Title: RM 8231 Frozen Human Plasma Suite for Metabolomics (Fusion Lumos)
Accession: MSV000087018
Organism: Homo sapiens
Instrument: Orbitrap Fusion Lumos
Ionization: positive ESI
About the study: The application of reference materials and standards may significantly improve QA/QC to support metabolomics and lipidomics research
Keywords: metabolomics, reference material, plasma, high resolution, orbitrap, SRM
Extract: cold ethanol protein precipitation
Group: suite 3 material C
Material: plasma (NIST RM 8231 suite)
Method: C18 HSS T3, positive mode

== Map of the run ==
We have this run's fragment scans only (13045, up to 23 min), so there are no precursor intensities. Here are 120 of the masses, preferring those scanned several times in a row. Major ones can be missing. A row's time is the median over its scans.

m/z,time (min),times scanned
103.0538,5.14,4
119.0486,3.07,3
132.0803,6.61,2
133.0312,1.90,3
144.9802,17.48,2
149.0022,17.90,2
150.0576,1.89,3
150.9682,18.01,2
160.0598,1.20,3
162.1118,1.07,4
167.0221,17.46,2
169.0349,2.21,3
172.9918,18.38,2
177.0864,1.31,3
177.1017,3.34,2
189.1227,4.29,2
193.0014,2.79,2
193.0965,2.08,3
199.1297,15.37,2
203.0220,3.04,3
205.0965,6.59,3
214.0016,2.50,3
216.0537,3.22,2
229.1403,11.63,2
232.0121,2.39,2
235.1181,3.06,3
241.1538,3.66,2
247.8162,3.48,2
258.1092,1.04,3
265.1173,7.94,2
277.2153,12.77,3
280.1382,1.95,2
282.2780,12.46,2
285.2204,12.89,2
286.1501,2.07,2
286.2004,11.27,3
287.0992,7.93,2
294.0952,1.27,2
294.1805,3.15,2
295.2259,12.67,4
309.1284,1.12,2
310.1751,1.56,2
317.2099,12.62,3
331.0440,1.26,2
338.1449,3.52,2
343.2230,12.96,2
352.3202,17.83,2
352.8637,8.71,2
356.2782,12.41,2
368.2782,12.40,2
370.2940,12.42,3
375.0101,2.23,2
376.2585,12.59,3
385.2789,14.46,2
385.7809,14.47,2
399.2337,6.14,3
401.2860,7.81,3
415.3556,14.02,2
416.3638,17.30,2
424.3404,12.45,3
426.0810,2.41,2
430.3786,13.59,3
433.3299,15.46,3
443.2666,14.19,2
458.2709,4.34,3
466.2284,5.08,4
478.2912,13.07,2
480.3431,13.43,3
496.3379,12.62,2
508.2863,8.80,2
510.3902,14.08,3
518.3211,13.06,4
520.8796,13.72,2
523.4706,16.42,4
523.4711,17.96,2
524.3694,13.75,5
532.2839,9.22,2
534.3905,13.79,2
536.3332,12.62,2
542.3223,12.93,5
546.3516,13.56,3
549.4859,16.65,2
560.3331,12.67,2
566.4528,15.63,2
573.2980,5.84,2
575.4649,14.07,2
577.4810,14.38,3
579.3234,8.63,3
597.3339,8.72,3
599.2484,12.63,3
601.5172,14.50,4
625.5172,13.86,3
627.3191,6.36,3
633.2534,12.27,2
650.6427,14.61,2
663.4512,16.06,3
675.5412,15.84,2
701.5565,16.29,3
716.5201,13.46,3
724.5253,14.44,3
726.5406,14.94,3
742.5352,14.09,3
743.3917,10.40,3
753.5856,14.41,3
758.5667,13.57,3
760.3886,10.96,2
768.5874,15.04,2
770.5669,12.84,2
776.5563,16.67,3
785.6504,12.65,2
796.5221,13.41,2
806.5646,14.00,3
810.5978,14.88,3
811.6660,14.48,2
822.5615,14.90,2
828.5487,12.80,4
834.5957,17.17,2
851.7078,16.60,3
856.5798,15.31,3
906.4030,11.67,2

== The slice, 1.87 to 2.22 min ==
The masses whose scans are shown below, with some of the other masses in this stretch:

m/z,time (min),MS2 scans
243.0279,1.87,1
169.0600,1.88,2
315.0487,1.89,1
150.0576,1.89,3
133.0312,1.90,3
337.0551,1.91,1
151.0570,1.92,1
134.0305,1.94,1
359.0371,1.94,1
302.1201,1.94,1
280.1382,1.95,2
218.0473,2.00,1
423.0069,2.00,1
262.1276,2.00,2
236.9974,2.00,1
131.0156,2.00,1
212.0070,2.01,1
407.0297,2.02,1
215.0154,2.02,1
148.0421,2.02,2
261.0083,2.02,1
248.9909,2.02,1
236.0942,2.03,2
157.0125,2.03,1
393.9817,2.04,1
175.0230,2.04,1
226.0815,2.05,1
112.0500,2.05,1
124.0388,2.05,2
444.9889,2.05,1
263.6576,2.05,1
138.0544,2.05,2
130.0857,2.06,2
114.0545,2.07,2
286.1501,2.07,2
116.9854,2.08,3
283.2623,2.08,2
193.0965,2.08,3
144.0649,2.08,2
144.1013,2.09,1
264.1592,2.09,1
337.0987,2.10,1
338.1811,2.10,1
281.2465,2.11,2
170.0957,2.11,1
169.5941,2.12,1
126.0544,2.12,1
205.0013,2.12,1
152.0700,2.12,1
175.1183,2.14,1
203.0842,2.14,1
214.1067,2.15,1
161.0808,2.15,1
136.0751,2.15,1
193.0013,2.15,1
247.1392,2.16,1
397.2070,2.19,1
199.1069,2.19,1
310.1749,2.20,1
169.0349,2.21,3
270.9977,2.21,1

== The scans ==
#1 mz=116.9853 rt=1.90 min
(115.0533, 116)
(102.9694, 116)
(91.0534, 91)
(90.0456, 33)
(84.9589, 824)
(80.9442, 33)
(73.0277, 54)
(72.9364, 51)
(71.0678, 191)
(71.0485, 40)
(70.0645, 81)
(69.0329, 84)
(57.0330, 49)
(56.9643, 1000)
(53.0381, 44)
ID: Likely inorganic or metal-containing ion.

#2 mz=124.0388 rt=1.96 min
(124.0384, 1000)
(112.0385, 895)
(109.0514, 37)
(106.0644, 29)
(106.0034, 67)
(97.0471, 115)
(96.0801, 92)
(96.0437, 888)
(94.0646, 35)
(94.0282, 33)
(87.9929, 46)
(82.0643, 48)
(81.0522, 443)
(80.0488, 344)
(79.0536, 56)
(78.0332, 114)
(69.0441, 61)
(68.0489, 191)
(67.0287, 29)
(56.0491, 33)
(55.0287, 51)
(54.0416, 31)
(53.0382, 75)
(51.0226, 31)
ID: Likely formula C6H5NO2 ([M+H]+, ion C6H6NO2+).
Annotated peaks: 124.0384 C6H6NO2+ precursor | 96.0437 C5H6NO+ | 80.0488 C5H6N+ | 78.0332 C5H4N+ | 68.0489 C4H6N+ | 53.0382 C4H5+

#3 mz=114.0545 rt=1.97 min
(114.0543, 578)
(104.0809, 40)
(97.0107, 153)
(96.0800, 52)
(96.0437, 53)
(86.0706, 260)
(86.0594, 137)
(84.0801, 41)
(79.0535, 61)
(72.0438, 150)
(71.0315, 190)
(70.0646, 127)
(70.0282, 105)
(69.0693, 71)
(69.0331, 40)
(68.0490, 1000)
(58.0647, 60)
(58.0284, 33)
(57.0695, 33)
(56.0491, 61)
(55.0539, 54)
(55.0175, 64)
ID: Likely formula C5H7NO2 ([M+H]+, ion C5H8NO2+).
Annotated peaks: 114.0543 C5H8NO2+ precursor | 96.0437 C5H6NO+ | 86.0594 C4H8NO+ | 72.0438 C3H6NO+ | 70.0646 C4H8N+ | 70.0282 C3H4NO+ | 68.0490 C4H6N+ | 58.0647 C3H8N+ | 56.0491 C3H6N+ | 55.0539 C4H7+ | 55.0175 C3H3O+

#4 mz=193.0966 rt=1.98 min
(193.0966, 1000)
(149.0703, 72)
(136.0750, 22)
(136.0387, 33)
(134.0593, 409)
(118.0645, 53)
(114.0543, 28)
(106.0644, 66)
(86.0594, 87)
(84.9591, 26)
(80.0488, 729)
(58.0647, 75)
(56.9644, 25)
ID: [M+H]+, C10H12N2O2, CN1C(=O)C(O)CC1c1cccnc1, 3-Hydroxycotinine [level 2]. Compound class: Pyridines and derivatives.
Annotated peaks: 193.0966 C10H13N2O2+ precursor | 149.0703 C8H9N2O+ | 136.0750 C8H10NO+ | 136.0387 C7H6NO2+ | 134.0593 C8H8NO+ | 118.0645 C8H8N+ | 114.0543 C5H8NO2+ (piece *C1CC(O)C(=O)N1C) | 106.0644 C7H8N+ | 86.0594 C4H8NO+ | 80.0488 C5H6N+ (piece *c1cccnc1) | 58.0647 C3H8N+

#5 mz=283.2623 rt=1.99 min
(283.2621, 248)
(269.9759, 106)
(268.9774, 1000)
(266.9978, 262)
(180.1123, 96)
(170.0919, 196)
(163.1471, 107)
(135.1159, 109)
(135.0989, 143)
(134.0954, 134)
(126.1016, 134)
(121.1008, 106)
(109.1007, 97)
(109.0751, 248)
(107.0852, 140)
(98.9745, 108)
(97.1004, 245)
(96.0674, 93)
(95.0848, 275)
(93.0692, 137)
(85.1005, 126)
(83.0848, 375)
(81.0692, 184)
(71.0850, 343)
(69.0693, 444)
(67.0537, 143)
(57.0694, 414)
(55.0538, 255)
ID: Ion formula C18H35O2+; adduct and structure open. Class: Fatty Acyls.
Annotated peaks: 283.2621 C18H35O2+ precursor | 135.1159 C10H15+ | 121.1008 C9H13+ | 109.1007 C8H13+ | 107.0852 C8H11+ | 97.1004 C7H13+ | 95.0848 C7H11+ | 93.0692 C7H9+ | 85.1005 C6H13+ | 83.0848 C6H11+ | 81.0692 C6H9+ | 71.0850 C5H11+ | 69.0693 C5H9+ | 67.0537 C5H7+ | 57.0694 C4H9+ | 55.0538 C4H7+

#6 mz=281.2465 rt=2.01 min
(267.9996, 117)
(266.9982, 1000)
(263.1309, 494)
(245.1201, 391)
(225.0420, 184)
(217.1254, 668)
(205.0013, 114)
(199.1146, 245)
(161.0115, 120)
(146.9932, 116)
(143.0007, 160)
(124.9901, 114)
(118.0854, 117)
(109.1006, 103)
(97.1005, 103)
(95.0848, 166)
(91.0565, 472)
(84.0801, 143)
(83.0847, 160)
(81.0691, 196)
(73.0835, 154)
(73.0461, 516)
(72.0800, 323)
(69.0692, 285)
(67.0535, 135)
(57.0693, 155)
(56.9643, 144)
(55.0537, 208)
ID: Low-mass fragments fit 109.1006 C8H13+, 97.1005 C7H13+, 95.0848 C7H11+, 83.0847 C6H11+, 81.0691 C6H9+, 72.0800 C4H10N+, 69.0692 C5H9+, 67.0535 C5H7+, 57.0693 C4H9+, 55.0537 C4H7+.

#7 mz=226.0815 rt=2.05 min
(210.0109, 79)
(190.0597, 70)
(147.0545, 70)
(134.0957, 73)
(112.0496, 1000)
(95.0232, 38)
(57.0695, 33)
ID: Ion formula C9H12N3O4+; adduct and structure open.
Annotated peaks: 190.0597 C9H8N3O2+ | 147.0545 C8H7N2O+ | 112.0496 C4H6N3O+

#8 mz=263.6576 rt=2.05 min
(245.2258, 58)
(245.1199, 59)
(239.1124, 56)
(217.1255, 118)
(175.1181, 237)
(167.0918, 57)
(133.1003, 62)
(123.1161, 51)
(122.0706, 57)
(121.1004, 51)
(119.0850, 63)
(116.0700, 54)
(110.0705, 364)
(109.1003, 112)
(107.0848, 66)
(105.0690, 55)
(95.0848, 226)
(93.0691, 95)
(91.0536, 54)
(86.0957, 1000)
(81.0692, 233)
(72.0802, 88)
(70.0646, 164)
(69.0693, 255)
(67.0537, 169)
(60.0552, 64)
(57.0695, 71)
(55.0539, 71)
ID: Low-mass fragments fit 57.0695 C4H9+, 55.0539 C4H7+.

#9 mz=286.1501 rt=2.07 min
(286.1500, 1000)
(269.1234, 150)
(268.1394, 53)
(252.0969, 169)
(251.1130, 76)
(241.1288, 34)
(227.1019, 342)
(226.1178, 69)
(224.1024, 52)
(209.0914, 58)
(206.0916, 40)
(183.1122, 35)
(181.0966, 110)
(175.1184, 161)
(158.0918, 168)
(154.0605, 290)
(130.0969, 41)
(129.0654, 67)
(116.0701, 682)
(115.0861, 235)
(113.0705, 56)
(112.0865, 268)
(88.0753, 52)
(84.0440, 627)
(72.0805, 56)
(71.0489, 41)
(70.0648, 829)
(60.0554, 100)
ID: Likely formula C11H19N5O4 ([M+H]+, ion C11H20N5O4+). Class: Carboxylic acids and derivatives.
Annotated peaks: 286.1500 C11H20N5O4+ precursor | 269.1234 C11H17N4O4+ | 268.1394 C11H18N5O3+ | 251.1130 C11H15N4O3+ | 241.1288 C10H17N4O3+ | 227.1019 C10H15N2O4+ | 226.1178 C10H16N3O3+ | 224.1024 C10H14N3O3+ | 209.0914 C10H13N2O3+ | 206.0916 C10H12N3O2+ | 183.1122 C9H15N2O2+ | 181.0966 C9H13N2O2+ | 175.1184 C6H15N4O2+ | 158.0918 C6H12N3O2+ | 154.0605 C6H8N3O2+ | 130.0969 C5H12N3O+ | 129.0654 C5H9N2O2+ | 116.0701 C5H10NO2+ | 115.0861 C5H11N2O+ | 113.0705 C5H9N2O+ | 112.0865 C5H10N3+ | 88.0753 C4H10NO+ | 84.0440 C4H6NO+ | 72.0805 C4H10N+ | 71.0489 C4H7O+ | 70.0648 C4H8N+
Structure candidates for C11H19N5O4 [M+H]+, most likely first: NC(N)=NCCCC(NC(=O)C1CCC(=O)N1)C(=O)O (17%) | other (83%)

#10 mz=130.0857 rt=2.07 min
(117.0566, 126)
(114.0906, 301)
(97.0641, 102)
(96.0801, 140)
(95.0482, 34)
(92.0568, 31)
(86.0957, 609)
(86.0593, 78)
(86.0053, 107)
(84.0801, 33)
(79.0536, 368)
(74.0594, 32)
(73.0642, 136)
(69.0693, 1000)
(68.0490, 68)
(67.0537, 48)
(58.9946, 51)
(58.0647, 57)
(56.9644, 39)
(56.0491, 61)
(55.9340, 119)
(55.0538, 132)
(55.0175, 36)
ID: Ion formula C6H12NO2+; adduct and structure open. Possibly formed in the source.
Annotated peaks: 86.0957 C5H12N+ | 86.0593 C4H8NO+ | 73.0642 C4H9O+ | 69.0693 C5H9+ | 68.0490 C4H6N+ | 67.0537 C5H7+ | 58.0647 C3H8N+ | 56.0491 C3H6N+ | 55.0538 C4H7+

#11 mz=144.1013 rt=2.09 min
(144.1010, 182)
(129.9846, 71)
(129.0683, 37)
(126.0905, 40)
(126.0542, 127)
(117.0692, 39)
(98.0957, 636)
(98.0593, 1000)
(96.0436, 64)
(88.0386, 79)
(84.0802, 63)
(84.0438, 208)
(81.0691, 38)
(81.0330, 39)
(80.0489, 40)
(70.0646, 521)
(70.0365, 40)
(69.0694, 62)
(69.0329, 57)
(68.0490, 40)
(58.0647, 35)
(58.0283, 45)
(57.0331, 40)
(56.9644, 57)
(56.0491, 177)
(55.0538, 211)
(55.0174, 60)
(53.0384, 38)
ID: Ion formula C7H14NO2+; adduct and structure open.
Annotated peaks: 144.1010 C7H14NO2+ precursor | 126.0905 C7H12NO+ | 98.0957 C6H12N+ | 98.0593 C5H8NO+ | 96.0436 C5H6NO+ | 88.0386 C3H6NO2+ | 84.0802 C5H10N+ | 84.0438 C4H6NO+ | 80.0489 C5H6N+ | 70.0646 C4H8N+ | 69.0694 C5H9+ | 69.0329 C4H5O+ | 68.0490 C4H6N+ | 58.0283 C2H4NO+ | 57.0331 C3H5O+ | 56.0491 C3H6N+ | 55.0538 C4H7+ | 55.0174 C3H3O+

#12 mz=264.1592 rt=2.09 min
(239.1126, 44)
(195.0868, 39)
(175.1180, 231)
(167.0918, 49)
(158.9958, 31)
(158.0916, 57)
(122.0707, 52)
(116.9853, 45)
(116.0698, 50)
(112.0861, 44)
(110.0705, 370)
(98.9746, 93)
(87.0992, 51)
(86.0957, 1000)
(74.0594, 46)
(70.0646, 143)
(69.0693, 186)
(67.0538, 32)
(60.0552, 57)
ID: Low-mass fragments fit 116.0698 C5H10NO2+, 86.0957 C5H12N+, 70.0646 C4H8N+, 69.0693 C5H9+.

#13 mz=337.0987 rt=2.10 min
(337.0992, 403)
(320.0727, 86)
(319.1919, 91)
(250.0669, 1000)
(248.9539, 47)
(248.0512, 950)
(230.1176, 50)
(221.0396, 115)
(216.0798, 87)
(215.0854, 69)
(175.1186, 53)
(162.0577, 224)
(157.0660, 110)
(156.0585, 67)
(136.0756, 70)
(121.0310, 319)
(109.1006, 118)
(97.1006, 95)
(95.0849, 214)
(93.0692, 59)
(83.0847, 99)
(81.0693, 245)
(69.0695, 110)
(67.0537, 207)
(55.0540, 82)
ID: Formula candidates: C11H21N4O4S2+ 0.50. If right, neutral C11H20N4O4S2, [M+H]+. Under C11H21N4O4S2+: assigned ions: 250.0669 C8H16N3O2S2+, 248.0512 C8H14N3O2S2+, 221.0396 C7H13N2O2S2+, 175.1186 C6H15N4O2+, 162.0577 C6H12NO2S+, 156.0585 C6H10N3S+, 136.0756 C8H10NO+, 121.0310 C4H9O2S+, 109.1006 C8H13+, 97.1006 C7H13+, 95.0849 C7H11+, 93.0692 C7H9+, 83.0847 C6H11+, 81.0693 C6H9+, 69.0695 C5H9+, 67.0537 C5H7+, 55.0540 C4H7+.

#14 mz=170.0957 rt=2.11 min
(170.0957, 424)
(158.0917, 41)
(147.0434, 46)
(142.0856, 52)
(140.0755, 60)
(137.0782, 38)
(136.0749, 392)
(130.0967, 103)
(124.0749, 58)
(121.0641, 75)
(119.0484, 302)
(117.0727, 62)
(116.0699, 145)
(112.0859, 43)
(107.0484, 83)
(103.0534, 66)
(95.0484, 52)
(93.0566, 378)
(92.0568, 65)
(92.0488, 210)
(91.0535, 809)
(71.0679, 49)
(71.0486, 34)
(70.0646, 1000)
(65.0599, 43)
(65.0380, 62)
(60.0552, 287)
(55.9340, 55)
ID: Ion formula C12H12N+; adduct and structure open.
Annotated peaks: 170.0957 C12H12N+ precursor | 103.0534 C8H7+ | 93.0566 C6H7N+• | 92.0488 C6H6N+ | 91.0535 C7H7+ | 70.0646 C4H8N+ | 65.0380 C5H5+

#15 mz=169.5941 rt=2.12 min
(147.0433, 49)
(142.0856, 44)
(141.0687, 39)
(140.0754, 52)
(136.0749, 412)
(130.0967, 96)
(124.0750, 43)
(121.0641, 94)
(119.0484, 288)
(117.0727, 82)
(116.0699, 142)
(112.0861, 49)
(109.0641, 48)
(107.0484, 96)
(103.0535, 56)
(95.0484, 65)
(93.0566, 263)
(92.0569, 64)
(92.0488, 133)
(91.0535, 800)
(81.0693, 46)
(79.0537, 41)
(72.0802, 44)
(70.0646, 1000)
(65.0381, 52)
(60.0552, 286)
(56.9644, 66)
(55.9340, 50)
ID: Unknown.

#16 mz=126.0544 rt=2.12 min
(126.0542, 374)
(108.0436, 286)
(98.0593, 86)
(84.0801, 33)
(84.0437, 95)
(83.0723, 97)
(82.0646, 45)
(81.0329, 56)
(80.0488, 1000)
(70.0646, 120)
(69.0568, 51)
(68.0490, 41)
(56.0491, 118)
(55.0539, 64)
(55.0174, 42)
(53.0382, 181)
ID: Likely formula C6H7NO2 ([M+H]+, ion C6H8NO2+).
Annotated peaks: 126.0542 C6H8NO2+ precursor | 108.0436 C6H6NO+ | 98.0593 C5H8NO+ | 84.0437 C4H6NO+ | 82.0646 C5H8N+ | 81.0329 C5H5O+ | 80.0488 C5H6N+ | 70.0646 C4H8N+ | 68.0490 C4H6N+ | 56.0491 C3H6N+ | 55.0539 C4H7+ | 55.0174 C3H3O+ | 53.0382 C4H5+
Structure candidates for C6H7NO2 [M+H]+, most likely first: 4-Aminocatechol, Nc1ccc(O)c(O)c1 (12%) | 4-iminocyclohexa-1,5-diene-1,3-diol, N=C1C=CC(O)=CC1O (4%) | 3-aminobenzene-1,2-diol, Nc1cccc(O)c1O (3%) | other (81%)

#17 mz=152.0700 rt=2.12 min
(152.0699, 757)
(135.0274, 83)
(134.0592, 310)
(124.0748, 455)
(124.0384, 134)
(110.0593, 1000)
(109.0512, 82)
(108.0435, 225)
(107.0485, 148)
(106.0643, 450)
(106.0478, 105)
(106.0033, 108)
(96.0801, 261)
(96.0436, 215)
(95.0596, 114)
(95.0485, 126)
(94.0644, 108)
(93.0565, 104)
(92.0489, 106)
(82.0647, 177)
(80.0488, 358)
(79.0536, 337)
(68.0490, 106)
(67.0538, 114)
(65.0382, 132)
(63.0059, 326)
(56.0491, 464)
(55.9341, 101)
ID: Ion formula C8H10NO2+; adduct and structure open.
Annotated peaks: 152.0699 C8H10NO2+ precursor | 134.0592 C8H8NO+ | 124.0748 C7H10NO+ | 124.0384 C6H6NO2+ | 110.0593 C6H8NO+ | 108.0435 C6H6NO+ | 107.0485 C7H7O+ | 106.0643 C7H8N+ | 96.0801 C6H10N+ | 96.0436 C5H6NO+ | 95.0485 C6H7O+ | 94.0644 C6H8N+ | 93.0565 C6H7N+• | 92.0489 C6H6N+ | 82.0647 C5H8N+ | 80.0488 C5H6N+ | 79.0536 C6H7+ | 68.0490 C4H6N+ | 67.0538 C5H7+ | 65.0382 C5H5+ | 56.0491 C3H6N+

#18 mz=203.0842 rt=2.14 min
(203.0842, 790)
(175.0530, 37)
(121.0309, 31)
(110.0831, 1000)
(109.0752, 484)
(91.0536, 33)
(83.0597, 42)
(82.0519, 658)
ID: Likely formula C8H14N2O2S ([M+H]+, ion C8H15N2O2S+). Class: Azoles.
Annotated peaks: 203.0842 C8H15N2O2S+ precursor | 109.0752 C6H9N2+ | 83.0597 C4H7N2+

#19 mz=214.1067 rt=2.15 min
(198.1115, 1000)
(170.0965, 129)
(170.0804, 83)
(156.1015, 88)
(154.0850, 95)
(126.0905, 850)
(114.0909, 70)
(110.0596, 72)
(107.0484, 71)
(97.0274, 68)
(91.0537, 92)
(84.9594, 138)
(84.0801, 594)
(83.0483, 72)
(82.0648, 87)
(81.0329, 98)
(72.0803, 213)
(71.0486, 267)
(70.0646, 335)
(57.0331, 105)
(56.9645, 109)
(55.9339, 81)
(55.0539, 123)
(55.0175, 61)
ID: Ion formula C10H16NO4+; adduct and structure open.
Annotated peaks: 170.0804 C8H12NO3+ | 156.1015 C8H14NO2+ | 154.0850 C8H12NO2+ | 126.0905 C7H12NO+ | 114.0909 C6H12NO+ | 110.0596 C6H8NO+ | 107.0484 C7H7O+ | 97.0274 C5H5O2+ | 91.0537 C7H7+ | 84.0801 C5H10N+ | 83.0483 C5H7O+ | 82.0648 C5H8N+ | 81.0329 C5H5O+ | 72.0803 C4H10N+ | 71.0486 C4H7O+ | 70.0646 C4H8N+ | 57.0331 C3H5O+ | 55.0539 C4H7+ | 55.0175 C3H3O+

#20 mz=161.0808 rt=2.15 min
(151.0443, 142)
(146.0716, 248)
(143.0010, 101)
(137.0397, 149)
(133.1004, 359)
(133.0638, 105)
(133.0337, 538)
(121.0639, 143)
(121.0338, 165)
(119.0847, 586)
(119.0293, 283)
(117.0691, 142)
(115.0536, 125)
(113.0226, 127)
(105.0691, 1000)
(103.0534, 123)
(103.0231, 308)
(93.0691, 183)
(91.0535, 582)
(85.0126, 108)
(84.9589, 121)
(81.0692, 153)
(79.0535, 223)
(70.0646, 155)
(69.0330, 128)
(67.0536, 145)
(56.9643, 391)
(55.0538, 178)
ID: Low-mass fragments fit 121.0639 C8H9O+, 119.0847 C9H11+, 117.0691 C9H9+, 105.0691 C8H9+, 103.0534 C8H7+, 93.0691 C7H9+, 91.0535 C7H7+, 81.0692 C6H9+, 70.0646 C4H8N+, 69.0330 C4H5O+, 67.0536 C5H7+, 55.0538 C4H7+.

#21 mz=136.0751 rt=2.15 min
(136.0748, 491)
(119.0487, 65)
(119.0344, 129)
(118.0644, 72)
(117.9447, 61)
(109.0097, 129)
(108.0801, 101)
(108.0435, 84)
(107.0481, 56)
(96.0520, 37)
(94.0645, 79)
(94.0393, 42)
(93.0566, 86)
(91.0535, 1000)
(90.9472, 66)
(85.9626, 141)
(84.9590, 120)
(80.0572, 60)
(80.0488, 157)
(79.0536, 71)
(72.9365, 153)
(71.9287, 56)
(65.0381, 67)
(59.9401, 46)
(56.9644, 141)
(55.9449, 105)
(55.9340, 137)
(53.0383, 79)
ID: Ion formula C8H10NO+; adduct and structure open.
Annotated peaks: 136.0748 C8H10NO+ precursor | 119.0487 C8H7O+ | 118.0644 C8H8N+ | 108.0801 C7H10N+ | 108.0435 C6H6NO+ | 107.0481 C7H7O+ | 94.0645 C6H8N+ | 91.0535 C7H7+ | 80.0488 C5H6N+ | 79.0536 C6H7+ | 65.0381 C5H5+ | 53.0383 C4H5+

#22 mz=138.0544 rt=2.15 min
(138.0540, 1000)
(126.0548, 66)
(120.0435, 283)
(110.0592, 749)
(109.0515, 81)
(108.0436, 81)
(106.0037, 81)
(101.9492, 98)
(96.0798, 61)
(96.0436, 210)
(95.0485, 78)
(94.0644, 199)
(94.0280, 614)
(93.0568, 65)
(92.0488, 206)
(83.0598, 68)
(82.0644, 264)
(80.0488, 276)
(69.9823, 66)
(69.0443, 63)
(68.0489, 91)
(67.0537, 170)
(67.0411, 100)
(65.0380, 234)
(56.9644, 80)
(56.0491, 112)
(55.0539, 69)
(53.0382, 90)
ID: Ion formula C7H8NO2+; adduct and structure open.
Annotated peaks: 138.0540 C7H8NO2+ precursor | 120.0435 C7H6NO+ | 110.0592 C6H8NO+ | 109.0515 C6H7NO+• | 108.0436 C6H6NO+ | 96.0436 C5H6NO+ | 95.0485 C6H7O+ | 94.0644 C6H8N+ | 94.0280 C5H4NO+ | 92.0488 C6H6N+ | 82.0644 C5H8N+ | 80.0488 C5H6N+ | 68.0489 C4H6N+ | 67.0537 C5H7+ | 65.0380 C5H5+ | 56.0491 C3H6N+ | 55.0539 C4H7+ | 53.0382 C4H5+

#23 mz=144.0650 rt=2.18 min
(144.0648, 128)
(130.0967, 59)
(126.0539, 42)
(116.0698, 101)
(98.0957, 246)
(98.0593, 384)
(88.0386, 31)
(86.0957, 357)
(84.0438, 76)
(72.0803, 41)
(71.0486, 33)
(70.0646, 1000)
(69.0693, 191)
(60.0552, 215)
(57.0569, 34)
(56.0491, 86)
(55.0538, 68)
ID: Ion formula C6H10NO3+; adduct and structure open.
Annotated peaks: 144.0648 C6H10NO3+ precursor | 126.0539 C6H8NO2+ | 116.0698 C5H10NO2+ | 98.0593 C5H8NO+ | 84.0438 C4H6NO+ | 72.0803 C4H10N+ | 70.0646 C4H8N+ | 69.0693 C5H9+ | 56.0491 C3H6N+ | 55.0538 C4H7+

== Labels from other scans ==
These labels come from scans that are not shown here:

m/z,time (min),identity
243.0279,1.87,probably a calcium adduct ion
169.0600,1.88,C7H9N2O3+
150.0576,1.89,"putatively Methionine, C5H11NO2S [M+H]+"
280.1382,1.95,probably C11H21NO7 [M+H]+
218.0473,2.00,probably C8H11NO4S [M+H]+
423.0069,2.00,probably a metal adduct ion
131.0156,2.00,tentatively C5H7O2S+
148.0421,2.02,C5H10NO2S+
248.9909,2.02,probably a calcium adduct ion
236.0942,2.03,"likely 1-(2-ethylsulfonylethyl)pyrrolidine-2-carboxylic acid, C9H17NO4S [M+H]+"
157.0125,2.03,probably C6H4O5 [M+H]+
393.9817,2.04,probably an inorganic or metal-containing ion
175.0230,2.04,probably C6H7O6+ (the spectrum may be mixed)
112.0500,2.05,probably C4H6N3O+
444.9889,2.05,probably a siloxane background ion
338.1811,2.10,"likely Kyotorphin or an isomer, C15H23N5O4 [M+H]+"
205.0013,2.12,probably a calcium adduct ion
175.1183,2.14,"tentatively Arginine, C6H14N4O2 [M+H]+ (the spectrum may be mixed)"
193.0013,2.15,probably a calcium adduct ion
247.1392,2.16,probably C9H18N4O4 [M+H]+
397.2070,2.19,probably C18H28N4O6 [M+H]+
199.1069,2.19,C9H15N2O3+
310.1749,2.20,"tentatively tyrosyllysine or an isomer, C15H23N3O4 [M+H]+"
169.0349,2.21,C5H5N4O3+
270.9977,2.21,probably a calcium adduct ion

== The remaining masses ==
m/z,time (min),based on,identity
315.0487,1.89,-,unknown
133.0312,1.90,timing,probably [M+H-NH3]+ of the molecule that gives 150.0576 (putatively Methionine)
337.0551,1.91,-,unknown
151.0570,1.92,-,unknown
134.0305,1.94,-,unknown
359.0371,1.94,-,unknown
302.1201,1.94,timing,probably [M+Na]+ of the molecule that gives 280.1382 (C11H21NO7)
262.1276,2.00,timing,probably [M+H-H2O]+ of the molecule that gives 280.1382 (C11H21NO7)
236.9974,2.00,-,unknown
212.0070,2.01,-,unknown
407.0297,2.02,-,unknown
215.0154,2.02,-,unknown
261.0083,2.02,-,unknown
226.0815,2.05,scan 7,C9H12N3O4+
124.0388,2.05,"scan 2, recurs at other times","probably C6H5NO2 [M+H]+ (perhaps background, or a peak's tail)"
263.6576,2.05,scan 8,unknown
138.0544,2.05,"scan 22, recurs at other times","C7H8NO2+ (perhaps background, or a peak's tail)"
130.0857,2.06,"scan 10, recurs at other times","C6H12NO2+ (perhaps background, or a peak's tail)"
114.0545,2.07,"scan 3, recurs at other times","probably C5H7NO2 [M+H]+ (perhaps background, or a peak's tail)"
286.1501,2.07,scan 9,probably C11H19N5O4 [M+H]+
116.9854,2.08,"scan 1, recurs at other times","probably an inorganic or metal-containing ion (perhaps background, or a peak's tail)"
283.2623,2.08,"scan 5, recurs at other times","C18H35O2+ (perhaps background, or a peak's tail)"
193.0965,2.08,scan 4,"putatively 3-Hydroxycotinine, C10H12N2O2 [M+H]+"
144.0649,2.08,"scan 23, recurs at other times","C6H10NO3+ (perhaps background, or a peak's tail)"
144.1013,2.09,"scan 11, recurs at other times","C7H14NO2+ (perhaps background, or a peak's tail)"
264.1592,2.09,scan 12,unknown
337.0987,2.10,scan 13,unknown
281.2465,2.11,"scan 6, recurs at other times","unknown (perhaps background, or a peak's tail)"
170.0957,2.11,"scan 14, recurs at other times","C12H12N+ (perhaps background, or a peak's tail)"
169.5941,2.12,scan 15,unknown
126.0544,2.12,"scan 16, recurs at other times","probably C6H7NO2 [M+H]+ (perhaps background, or a peak's tail)"
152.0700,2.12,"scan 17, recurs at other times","C8H10NO2+ (perhaps background, or a peak's tail)"
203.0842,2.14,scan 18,probably C8H14N2O2S [M+H]+
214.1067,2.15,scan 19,C10H16NO4+
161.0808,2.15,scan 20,unknown
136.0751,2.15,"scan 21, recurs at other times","C8H10NO+ (perhaps background, or a peak's tail)"

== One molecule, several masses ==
- At 1.89 min, 2 masses probably come from one molecule, putatively Methionine (C5H11NO2S): 150.0576 [M+H]+ and 133.0312 [M+H-NH3]+.
- At 1.95 min, 3 masses probably come from one molecule, C11H21NO7: 280.1382 [M+H]+, 302.1201 [M+Na]+ and 262.1276 [M+H-H2O]+.